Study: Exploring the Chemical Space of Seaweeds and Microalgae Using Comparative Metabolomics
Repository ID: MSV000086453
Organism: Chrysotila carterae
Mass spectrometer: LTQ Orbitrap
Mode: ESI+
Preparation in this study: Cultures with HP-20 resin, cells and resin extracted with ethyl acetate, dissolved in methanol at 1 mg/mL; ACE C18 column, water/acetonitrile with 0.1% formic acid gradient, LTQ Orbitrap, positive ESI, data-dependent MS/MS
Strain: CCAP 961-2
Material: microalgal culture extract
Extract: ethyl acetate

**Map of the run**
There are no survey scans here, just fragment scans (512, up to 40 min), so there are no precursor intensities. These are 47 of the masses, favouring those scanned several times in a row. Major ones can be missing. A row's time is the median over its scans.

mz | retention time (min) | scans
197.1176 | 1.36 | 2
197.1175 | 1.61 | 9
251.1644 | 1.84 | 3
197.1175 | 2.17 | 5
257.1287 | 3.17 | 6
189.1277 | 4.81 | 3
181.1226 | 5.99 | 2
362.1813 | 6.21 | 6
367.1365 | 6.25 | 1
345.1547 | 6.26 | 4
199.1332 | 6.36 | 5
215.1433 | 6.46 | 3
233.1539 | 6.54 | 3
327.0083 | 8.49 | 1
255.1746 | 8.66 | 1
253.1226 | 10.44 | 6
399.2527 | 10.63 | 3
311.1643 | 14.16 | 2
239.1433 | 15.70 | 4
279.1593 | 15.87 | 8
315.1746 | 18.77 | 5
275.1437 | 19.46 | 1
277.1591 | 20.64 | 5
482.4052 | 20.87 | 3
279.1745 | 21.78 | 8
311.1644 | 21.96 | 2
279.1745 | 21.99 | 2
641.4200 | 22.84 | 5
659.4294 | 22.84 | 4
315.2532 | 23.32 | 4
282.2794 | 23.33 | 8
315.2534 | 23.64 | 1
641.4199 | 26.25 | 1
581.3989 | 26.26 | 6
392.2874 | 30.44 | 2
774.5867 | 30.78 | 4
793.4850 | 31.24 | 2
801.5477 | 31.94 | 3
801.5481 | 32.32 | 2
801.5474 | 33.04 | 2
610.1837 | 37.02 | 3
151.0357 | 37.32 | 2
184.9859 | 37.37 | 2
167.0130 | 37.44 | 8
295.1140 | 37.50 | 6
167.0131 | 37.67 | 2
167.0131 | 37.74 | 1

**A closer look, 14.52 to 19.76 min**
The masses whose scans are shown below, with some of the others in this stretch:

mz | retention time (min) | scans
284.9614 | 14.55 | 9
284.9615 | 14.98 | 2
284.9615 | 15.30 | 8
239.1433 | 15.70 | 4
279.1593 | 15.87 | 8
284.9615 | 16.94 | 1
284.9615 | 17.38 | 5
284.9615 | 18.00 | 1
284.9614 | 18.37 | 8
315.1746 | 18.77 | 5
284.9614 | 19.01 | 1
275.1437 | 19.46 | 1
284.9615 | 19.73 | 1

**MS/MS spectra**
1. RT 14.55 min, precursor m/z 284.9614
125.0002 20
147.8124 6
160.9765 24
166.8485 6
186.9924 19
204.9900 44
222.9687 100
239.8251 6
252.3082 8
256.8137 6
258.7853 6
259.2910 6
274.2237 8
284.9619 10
Likely Tris(2-chloroethyl) phosphate, O=P(OCCCl)(OCCCl)OCCCl (C6H12Cl3O4P, [M+H]+). This scan alone may not settle the call. Estimated probability 0.84.
Possible structures for C6H12Cl3O4P [M+H]+ (probability): Tris(2-chloroethyl) phosphate, O=P(OCCCl)(OCCCl)OCCCl: 0.84 | other: 0.16

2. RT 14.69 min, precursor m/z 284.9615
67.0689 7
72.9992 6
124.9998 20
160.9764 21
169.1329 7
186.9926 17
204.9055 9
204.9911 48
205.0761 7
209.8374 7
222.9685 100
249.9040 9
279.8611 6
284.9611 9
Likely Tris(2-chloroethyl) phosphate, O=P(OCCCl)(OCCCl)OCCCl (C6H12Cl3O4P, [M+H]+). This scan alone may not settle the call. Estimated probability 0.87.
Possible structures for C6H12Cl3O4P [M+H]+ (probability): Tris(2-chloroethyl) phosphate, O=P(OCCCl)(OCCCl)OCCCl: 0.87 | other: 0.13

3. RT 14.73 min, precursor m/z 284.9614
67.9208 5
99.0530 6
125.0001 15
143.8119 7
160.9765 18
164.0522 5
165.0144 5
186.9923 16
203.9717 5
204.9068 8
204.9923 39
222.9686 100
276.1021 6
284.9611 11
Likely Tris(2-chloroethyl) phosphate, O=P(OCCCl)(OCCCl)OCCCl (C6H12Cl3O4P, [M+H]+). This scan alone may not settle the call. Estimated probability 0.87.
Possible structures for C6H12Cl3O4P [M+H]+ (probability): Tris(2-chloroethyl) phosphate, O=P(OCCCl)(OCCCl)OCCCl: 0.87 | other: 0.13

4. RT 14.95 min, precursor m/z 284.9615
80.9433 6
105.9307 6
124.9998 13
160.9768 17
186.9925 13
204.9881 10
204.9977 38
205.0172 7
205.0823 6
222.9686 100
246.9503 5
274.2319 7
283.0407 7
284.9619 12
Likely Tris(2-chloroethyl) phosphate, O=P(OCCCl)(OCCCl)OCCCl (C6H12Cl3O4P, [M+H]+). This scan alone may not settle the call. Estimated probability 0.87.
Possible structures for C6H12Cl3O4P [M+H]+ (probability): Tris(2-chloroethyl) phosphate, O=P(OCCCl)(OCCCl)OCCCl: 0.87 | other: 0.13

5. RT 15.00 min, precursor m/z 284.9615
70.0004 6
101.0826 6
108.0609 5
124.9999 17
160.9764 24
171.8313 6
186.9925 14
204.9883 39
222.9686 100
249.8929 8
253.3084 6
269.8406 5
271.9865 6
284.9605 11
Likely Tris(2-chloroethyl) phosphate, O=P(OCCCl)(OCCCl)OCCCl (C6H12Cl3O4P, [M+H]+). This scan alone may not settle the call. Estimated probability 0.87.
Possible structures for C6H12Cl3O4P [M+H]+ (probability): Tris(2-chloroethyl) phosphate, O=P(OCCCl)(OCCCl)OCCCl: 0.87 | other: 0.13

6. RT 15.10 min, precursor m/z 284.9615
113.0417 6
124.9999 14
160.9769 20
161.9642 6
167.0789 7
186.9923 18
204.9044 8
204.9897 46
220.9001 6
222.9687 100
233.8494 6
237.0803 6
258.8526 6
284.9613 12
Likely Tris(2-chloroethyl) phosphate, O=P(OCCCl)(OCCCl)OCCCl (C6H12Cl3O4P, [M+H]+). This scan alone may not settle the call. Estimated probability 0.84.
Possible structures for C6H12Cl3O4P [M+H]+ (probability): Tris(2-chloroethyl) phosphate, O=P(OCCCl)(OCCCl)OCCCl: 0.84 | other: 0.16

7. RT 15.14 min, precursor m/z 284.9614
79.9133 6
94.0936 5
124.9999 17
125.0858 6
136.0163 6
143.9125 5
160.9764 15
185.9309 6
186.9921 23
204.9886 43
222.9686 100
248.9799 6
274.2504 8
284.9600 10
Likely Tris(2-chloroethyl) phosphate, O=P(OCCCl)(OCCCl)OCCCl (C6H12Cl3O4P, [M+H]+). This scan alone may not settle the call. Estimated probability 0.72.
Possible structures for C6H12Cl3O4P [M+H]+ (probability): Tris(2-chloroethyl) phosphate, O=P(OCCCl)(OCCCl)OCCCl: 0.72 | other: 0.28

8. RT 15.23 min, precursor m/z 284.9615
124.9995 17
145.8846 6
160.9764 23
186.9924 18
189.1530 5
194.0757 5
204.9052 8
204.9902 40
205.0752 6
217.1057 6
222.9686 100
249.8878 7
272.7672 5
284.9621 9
Likely Tris(2-chloroethyl) phosphate, O=P(OCCCl)(OCCCl)OCCCl (C6H12Cl3O4P, [M+H]+). This scan alone may not settle the call. Estimated probability 0.84.
Possible structures for C6H12Cl3O4P [M+H]+ (probability): Tris(2-chloroethyl) phosphate, O=P(OCCCl)(OCCCl)OCCCl: 0.84 | other: 0.16

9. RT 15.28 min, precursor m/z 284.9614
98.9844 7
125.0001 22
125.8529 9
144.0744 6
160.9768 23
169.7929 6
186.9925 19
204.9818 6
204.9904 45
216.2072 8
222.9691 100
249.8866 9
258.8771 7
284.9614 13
Composition C6H13Cl3O4P+; not identified further. This scan alone may not settle the call.

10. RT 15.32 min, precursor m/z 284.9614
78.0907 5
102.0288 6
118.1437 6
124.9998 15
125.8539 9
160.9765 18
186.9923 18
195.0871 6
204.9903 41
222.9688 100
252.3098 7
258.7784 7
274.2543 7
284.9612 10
[M+H]+ of C6H12Cl3O4P; best candidate, uncertain: Tris(2-chloroethyl) phosphate, O=P(OCCCl)(OCCCl)OCCCl. This scan alone may not settle the call. Estimated probability 0.66.
Possible structures for C6H12Cl3O4P [M+H]+ (probability): Tris(2-chloroethyl) phosphate, O=P(OCCCl)(OCCCl)OCCCl: 0.66 | other: 0.34

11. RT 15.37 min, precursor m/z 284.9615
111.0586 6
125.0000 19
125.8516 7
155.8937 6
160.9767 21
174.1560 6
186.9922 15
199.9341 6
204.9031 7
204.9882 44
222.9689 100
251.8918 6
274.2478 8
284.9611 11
Composition C6H13Cl3O4P+; not identified further. This scan alone may not settle the call.

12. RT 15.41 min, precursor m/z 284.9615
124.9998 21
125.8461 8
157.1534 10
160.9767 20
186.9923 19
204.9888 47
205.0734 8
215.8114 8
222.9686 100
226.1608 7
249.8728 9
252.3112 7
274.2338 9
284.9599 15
Likely Tris(2-chloroethyl) phosphate, O=P(OCCCl)(OCCCl)OCCCl (C6H12Cl3O4P, [M+H]+). This scan alone may not settle the call. Estimated probability 0.84.
Possible structures for C6H12Cl3O4P [M+H]+ (probability): Tris(2-chloroethyl) phosphate, O=P(OCCCl)(OCCCl)OCCCl: 0.84 | other: 0.16

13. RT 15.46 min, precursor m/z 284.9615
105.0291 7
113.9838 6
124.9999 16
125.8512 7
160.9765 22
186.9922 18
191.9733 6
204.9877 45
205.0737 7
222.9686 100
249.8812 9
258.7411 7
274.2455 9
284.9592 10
Likely Tris(2-chloroethyl) phosphate, O=P(OCCCl)(OCCCl)OCCCl (C6H12Cl3O4P, [M+H]+). This scan alone may not settle the call. Estimated probability 0.78.
Possible structures for C6H12Cl3O4P [M+H]+ (probability): Tris(2-chloroethyl) phosphate, O=P(OCCCl)(OCCCl)OCCCl: 0.78 | other: 0.22

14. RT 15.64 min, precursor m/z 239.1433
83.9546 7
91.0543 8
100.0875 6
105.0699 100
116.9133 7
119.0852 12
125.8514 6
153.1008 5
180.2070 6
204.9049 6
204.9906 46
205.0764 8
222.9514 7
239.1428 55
Assigned ions: 119.0852 C9H11+, 105.0699 C8H9+, 91.0543 C7H7+. Ion formula probably C17H19O+. Estimated probability 0.68.

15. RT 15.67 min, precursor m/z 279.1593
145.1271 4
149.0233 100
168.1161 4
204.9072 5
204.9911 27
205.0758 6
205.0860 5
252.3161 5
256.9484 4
Assigned ions: 205.0860 C12H13O3+, 149.0233 C8H5O3+. Likely formula C16H22O4 ([M+H]+, ion C16H23O4+). Estimated probability 0.89.
Possible structures for C16H22O4 [M+H]+ (probability): Dibutyl phthalate, CCCCOC(=O)c1ccccc1C(=O)OCCCC: 0.40 | Diisobutyl phthalate, CC(C)COC(=O)c1ccccc1C(=O)OCC(C)C: 0.03 | other: 0.57

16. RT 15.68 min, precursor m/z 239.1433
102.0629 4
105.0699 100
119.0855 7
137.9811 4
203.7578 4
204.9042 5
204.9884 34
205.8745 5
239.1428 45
Likely formula C17H18O ([M+H]+, ion C17H19O+). This scan alone may not settle the call. Estimated probability 0.90.

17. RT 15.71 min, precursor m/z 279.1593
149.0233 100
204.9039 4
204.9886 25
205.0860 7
Fragment formulas: 205.0860 C12H13O3+, 149.0233 C8H5O3+. [M+H]+ of C16H22O4; a weak lead is Dibutyl phthalate, CCCCOC(=O)c1ccccc1C(=O)OCCCC or something close to it. Estimated probability 0.65.
Possible structures for C16H22O4 [M+H]+ (probability): Dibutyl phthalate, CCCCOC(=O)c1ccccc1C(=O)OCCCC: 0.43 | Butyl isobutyl phthalate, CCCCOC(=O)c1ccccc1C(=O)OCC(C)C: 0.07 | Diisobutyl phthalate, CC(C)COC(=O)c1ccccc1C(=O)OCC(C)C: 0.04 | other: 0.46

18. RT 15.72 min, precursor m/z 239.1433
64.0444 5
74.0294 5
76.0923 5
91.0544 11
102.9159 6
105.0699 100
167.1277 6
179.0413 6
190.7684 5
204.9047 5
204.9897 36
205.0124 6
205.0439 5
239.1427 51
Likely formula C17H18O ([M+H]+, ion C17H19O+). This scan alone may not settle the call. Estimated probability 0.90.

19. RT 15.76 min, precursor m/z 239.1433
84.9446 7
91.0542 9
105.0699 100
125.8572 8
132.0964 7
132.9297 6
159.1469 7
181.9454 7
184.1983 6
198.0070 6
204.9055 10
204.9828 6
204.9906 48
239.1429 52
Likely formula C17H18O ([M+H]+, ion C17H19O+). This scan alone may not settle the call. Estimated probability 0.90.

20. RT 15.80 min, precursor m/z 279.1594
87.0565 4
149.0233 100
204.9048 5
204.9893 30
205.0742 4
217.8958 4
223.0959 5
Fragments: 223.0959 C12H15O4+, 149.0233 C8H5O3+. Likely formula C16H22O4 ([M+H]+, ion C16H23O4+). Estimated probability 0.95. Class: Benzene and substituted derivatives.
Possible structures for C16H22O4 [M+H]+ (probability): Diisobutyl phthalate, CC(C)COC(=O)c1ccccc1C(=O)OCC(C)C: 0.18 | Dibutyl phthalate, CCCCOC(=O)c1ccccc1C(=O)OCCCC: 0.04 | Octyl hydrogen phthalate, CCCCCCCCOC(=O)c1ccccc1C(=O)O: 0.04 | other: 0.74

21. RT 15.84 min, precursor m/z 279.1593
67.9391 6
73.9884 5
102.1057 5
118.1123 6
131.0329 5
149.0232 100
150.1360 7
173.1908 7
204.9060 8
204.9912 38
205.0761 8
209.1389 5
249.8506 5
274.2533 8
Likely formula C16H22O4 ([M+H]+, ion C16H23O4+). Estimated probability 0.87. Class: Benzene and substituted derivatives.

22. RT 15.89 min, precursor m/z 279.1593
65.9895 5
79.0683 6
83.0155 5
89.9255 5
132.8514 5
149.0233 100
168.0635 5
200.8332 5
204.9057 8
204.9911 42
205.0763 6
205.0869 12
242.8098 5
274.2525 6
Fragments: 205.0869 C12H13O3+, 149.0233 C8H5O3+. [M+H]+ of C16H22O4; a weak lead is Dibutyl phthalate, CCCCOC(=O)c1ccccc1C(=O)OCCCC or something close to it. Estimated probability 0.65.
Possible structures for C16H22O4 [M+H]+ (probability): Dibutyl phthalate, CCCCOC(=O)c1ccccc1C(=O)OCCCC: 0.43 | Butyl isobutyl phthalate, CCCCOC(=O)c1ccccc1C(=O)OCC(C)C: 0.07 | Diisobutyl phthalate, CC(C)COC(=O)c1ccccc1C(=O)OCC(C)C: 0.04 | other: 0.46

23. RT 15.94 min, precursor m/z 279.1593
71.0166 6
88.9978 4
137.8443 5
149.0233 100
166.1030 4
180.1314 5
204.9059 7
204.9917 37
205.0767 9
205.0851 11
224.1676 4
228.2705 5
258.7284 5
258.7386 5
Assigned product ions: 205.0851 C12H13O3+, 149.0233 C8H5O3+. [M+H]+ of C16H22O4; a weak lead is Dibutyl phthalate, CCCCOC(=O)c1ccccc1C(=O)OCCCC or something close to it. Estimated probability 0.65.
Possible structures for C16H22O4 [M+H]+ (probability): Dibutyl phthalate, CCCCOC(=O)c1ccccc1C(=O)OCCCC: 0.43 | Butyl isobutyl phthalate, CCCCOC(=O)c1ccccc1C(=O)OCC(C)C: 0.07 | Diisobutyl phthalate, CC(C)COC(=O)c1ccccc1C(=O)OCC(C)C: 0.03 | other: 0.47

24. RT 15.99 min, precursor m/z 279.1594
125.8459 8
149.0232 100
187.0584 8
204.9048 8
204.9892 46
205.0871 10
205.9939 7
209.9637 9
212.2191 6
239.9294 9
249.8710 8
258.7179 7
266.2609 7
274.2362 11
[M+H]+ of C16H22O4; a weak lead is Dibutyl phthalate, CCCCOC(=O)c1ccccc1C(=O)OCCCC or something close to it. Estimated probability 0.65.
Possible structures for C16H22O4 [M+H]+ (probability): Dibutyl phthalate, CCCCOC(=O)c1ccccc1C(=O)OCCCC: 0.34 | Butyl isobutyl phthalate, CCCCOC(=O)c1ccccc1C(=O)OCC(C)C: 0.04 | Diisobutyl phthalate, CC(C)COC(=O)c1ccccc1C(=O)OCC(C)C: 0.04 | other: 0.58

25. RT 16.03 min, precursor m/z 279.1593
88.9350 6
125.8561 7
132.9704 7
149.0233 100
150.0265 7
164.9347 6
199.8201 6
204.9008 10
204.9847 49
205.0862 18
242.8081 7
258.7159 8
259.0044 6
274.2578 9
[M+H]+ of C16H22O4; a weak lead is Dibutyl phthalate, CCCCOC(=O)c1ccccc1C(=O)OCCCC or something close to it. Estimated probability 0.65.
Possible structures for C16H22O4 [M+H]+ (probability): Dibutyl phthalate, CCCCOC(=O)c1ccccc1C(=O)OCCCC: 0.34 | Butyl isobutyl phthalate, CCCCOC(=O)c1ccccc1C(=O)OCC(C)C: 0.08 | Diisobutyl phthalate, CC(C)COC(=O)c1ccccc1C(=O)OCC(C)C: 0.03 | other: 0.55

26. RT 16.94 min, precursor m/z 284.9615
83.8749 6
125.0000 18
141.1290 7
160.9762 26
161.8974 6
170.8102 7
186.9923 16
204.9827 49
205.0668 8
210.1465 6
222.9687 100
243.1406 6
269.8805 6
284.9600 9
Likely Tris(2-chloroethyl) phosphate, O=P(OCCCl)(OCCCl)OCCCl (C6H12Cl3O4P, [M+H]+). This scan alone may not settle the call. Estimated probability 0.89.
Possible structures for C6H12Cl3O4P [M+H]+ (probability): Tris(2-chloroethyl) phosphate, O=P(OCCCl)(OCCCl)OCCCl: 0.89 | other: 0.11

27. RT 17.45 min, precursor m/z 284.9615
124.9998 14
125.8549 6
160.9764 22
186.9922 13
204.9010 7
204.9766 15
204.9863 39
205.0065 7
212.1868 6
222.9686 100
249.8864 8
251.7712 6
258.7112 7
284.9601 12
Likely Tris(2-chloroethyl) phosphate, O=P(OCCCl)(OCCCl)OCCCl (C6H12Cl3O4P, [M+H]+). This scan alone may not settle the call. Estimated probability 0.84.
Possible structures for C6H12Cl3O4P [M+H]+ (probability): Tris(2-chloroethyl) phosphate, O=P(OCCCl)(OCCCl)OCCCl: 0.84 | other: 0.16

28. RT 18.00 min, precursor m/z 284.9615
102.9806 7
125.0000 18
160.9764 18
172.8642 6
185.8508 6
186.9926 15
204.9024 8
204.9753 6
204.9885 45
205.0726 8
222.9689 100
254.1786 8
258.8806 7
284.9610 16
Likely Tris(2-chloroethyl) phosphate, O=P(OCCCl)(OCCCl)OCCCl (C6H12Cl3O4P, [M+H]+). This scan alone may not settle the call. Estimated probability 0.84.
Possible structures for C6H12Cl3O4P [M+H]+ (probability): Tris(2-chloroethyl) phosphate, O=P(OCCCl)(OCCCl)OCCCl: 0.84 | other: 0.16

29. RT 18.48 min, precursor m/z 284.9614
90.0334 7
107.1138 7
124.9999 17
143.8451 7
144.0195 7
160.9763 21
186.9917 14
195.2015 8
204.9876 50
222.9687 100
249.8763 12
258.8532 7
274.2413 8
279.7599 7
[M+H]+ of C6H12Cl3O4P; best candidate, uncertain: Tris(2-chloroethyl) phosphate, O=P(OCCCl)(OCCCl)OCCCl. This scan alone may not settle the call. Estimated probability 0.54.
Possible structures for C6H12Cl3O4P [M+H]+ (probability): Tris(2-chloroethyl) phosphate, O=P(OCCCl)(OCCCl)OCCCl: 0.54 | other: 0.46

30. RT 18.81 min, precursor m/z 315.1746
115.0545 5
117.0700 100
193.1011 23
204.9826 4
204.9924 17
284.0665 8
Formula candidates: C23H23O+ 0.29. Fragments with one fitting formula: 117.0700 C9H9+, 115.0545 C9H7+.

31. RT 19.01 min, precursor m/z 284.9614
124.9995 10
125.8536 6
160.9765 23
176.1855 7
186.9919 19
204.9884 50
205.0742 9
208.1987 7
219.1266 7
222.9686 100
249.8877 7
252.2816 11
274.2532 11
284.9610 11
Likely Tris(2-chloroethyl) phosphate, O=P(OCCCl)(OCCCl)OCCCl (C6H12Cl3O4P, [M+H]+). This scan alone may not settle the call. Estimated probability 0.87.
Possible structures for C6H12Cl3O4P [M+H]+ (probability): Tris(2-chloroethyl) phosphate, O=P(OCCCl)(OCCCl)OCCCl: 0.87 | other: 0.13

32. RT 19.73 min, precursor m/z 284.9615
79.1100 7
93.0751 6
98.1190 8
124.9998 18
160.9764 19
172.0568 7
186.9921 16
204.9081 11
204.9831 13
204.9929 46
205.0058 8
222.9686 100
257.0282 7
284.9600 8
Likely Tris(2-chloroethyl) phosphate, O=P(OCCCl)(OCCCl)OCCCl (C6H12Cl3O4P, [M+H]+). This scan alone may not settle the call. Estimated probability 0.87.
Possible structures for C6H12Cl3O4P [M+H]+ (probability): Tris(2-chloroethyl) phosphate, O=P(OCCCl)(OCCCl)OCCCl: 0.87 | other: 0.13

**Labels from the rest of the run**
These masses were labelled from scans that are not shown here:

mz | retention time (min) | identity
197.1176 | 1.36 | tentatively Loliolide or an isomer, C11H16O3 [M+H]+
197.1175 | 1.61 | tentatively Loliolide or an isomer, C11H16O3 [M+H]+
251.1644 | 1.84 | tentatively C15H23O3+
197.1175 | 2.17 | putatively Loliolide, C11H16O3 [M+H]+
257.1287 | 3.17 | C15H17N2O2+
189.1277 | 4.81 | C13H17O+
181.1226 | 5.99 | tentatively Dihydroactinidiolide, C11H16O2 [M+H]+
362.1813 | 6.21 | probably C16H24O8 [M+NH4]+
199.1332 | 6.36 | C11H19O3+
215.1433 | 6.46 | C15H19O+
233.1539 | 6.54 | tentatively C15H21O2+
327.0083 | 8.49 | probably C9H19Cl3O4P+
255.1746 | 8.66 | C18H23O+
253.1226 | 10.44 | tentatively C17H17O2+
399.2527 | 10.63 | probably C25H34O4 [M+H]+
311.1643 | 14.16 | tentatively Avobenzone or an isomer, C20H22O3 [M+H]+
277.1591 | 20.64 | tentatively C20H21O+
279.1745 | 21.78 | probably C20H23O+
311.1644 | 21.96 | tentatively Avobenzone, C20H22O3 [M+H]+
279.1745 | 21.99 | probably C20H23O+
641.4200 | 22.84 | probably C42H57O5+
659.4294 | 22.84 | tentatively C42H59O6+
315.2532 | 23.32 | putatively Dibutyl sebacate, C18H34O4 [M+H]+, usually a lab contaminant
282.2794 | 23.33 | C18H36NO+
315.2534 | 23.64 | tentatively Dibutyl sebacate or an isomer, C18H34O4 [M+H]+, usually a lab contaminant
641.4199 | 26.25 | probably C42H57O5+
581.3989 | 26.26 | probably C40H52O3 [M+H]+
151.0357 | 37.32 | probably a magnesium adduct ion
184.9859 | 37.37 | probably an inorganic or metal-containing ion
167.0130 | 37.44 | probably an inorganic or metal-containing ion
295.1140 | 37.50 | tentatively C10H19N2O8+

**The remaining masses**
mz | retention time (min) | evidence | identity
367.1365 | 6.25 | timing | probably [M+Na]+ of the molecule that gives 362.1813 (C16H24O8)
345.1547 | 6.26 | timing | probably [M+H]+ of the molecule that gives 362.1813 (C16H24O8)
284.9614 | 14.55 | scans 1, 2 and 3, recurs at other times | likely Tris(2-chloroethyl) phosphate, C6H12Cl3O4P [M+H]+, usually a lab contaminant (perhaps background, or a peak's tail)
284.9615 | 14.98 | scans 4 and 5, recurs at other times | likely Tris(2-chloroethyl) phosphate, C6H12Cl3O4P [M+H]+, usually a lab contaminant (perhaps background, or a peak's tail)
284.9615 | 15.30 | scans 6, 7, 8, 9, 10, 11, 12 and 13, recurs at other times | likely Tris(2-chloroethyl) phosphate, C6H12Cl3O4P [M+H]+, usually a lab contaminant (perhaps background, or a peak's tail)
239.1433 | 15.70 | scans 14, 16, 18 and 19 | probably C17H18O [M+H]+
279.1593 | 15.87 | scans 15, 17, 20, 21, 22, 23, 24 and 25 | tentatively Dibutyl phthalate or an isomer, C16H22O4 [M+H]+, usually a lab contaminant
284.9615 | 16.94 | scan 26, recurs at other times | likely Tris(2-chloroethyl) phosphate, C6H12Cl3O4P [M+H]+, usually a lab contaminant (perhaps background, or a peak's tail)
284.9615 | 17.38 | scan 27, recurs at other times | likely Tris(2-chloroethyl) phosphate, C6H12Cl3O4P [M+H]+, usually a lab contaminant (perhaps background, or a peak's tail)
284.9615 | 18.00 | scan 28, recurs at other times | likely Tris(2-chloroethyl) phosphate, C6H12Cl3O4P [M+H]+, usually a lab contaminant (perhaps background, or a peak's tail)
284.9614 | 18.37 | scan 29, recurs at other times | tentatively Tris(2-chloroethyl) phosphate, C6H12Cl3O4P [M+H]+, usually a lab contaminant (perhaps background, or a peak's tail)
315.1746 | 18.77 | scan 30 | not assigned
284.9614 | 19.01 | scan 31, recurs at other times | likely Tris(2-chloroethyl) phosphate, C6H12Cl3O4P [M+H]+, usually a lab contaminant (perhaps background, or a peak's tail)
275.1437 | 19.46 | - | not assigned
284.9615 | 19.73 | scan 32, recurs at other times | likely Tris(2-chloroethyl) phosphate, C6H12Cl3O4P [M+H]+, usually a lab contaminant (perhaps background, or a peak's tail)
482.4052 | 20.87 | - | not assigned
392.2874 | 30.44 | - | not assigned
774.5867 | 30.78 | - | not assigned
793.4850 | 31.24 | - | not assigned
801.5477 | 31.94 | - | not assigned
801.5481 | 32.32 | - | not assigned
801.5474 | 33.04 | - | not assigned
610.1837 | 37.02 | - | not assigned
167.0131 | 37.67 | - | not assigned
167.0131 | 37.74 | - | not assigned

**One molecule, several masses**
- At 6.21 min, 3 masses probably come from one molecule, C16H24O8: 362.1813 [M+NH4]+, 345.1547 [M+H]+ and 367.1365 [M+Na]+.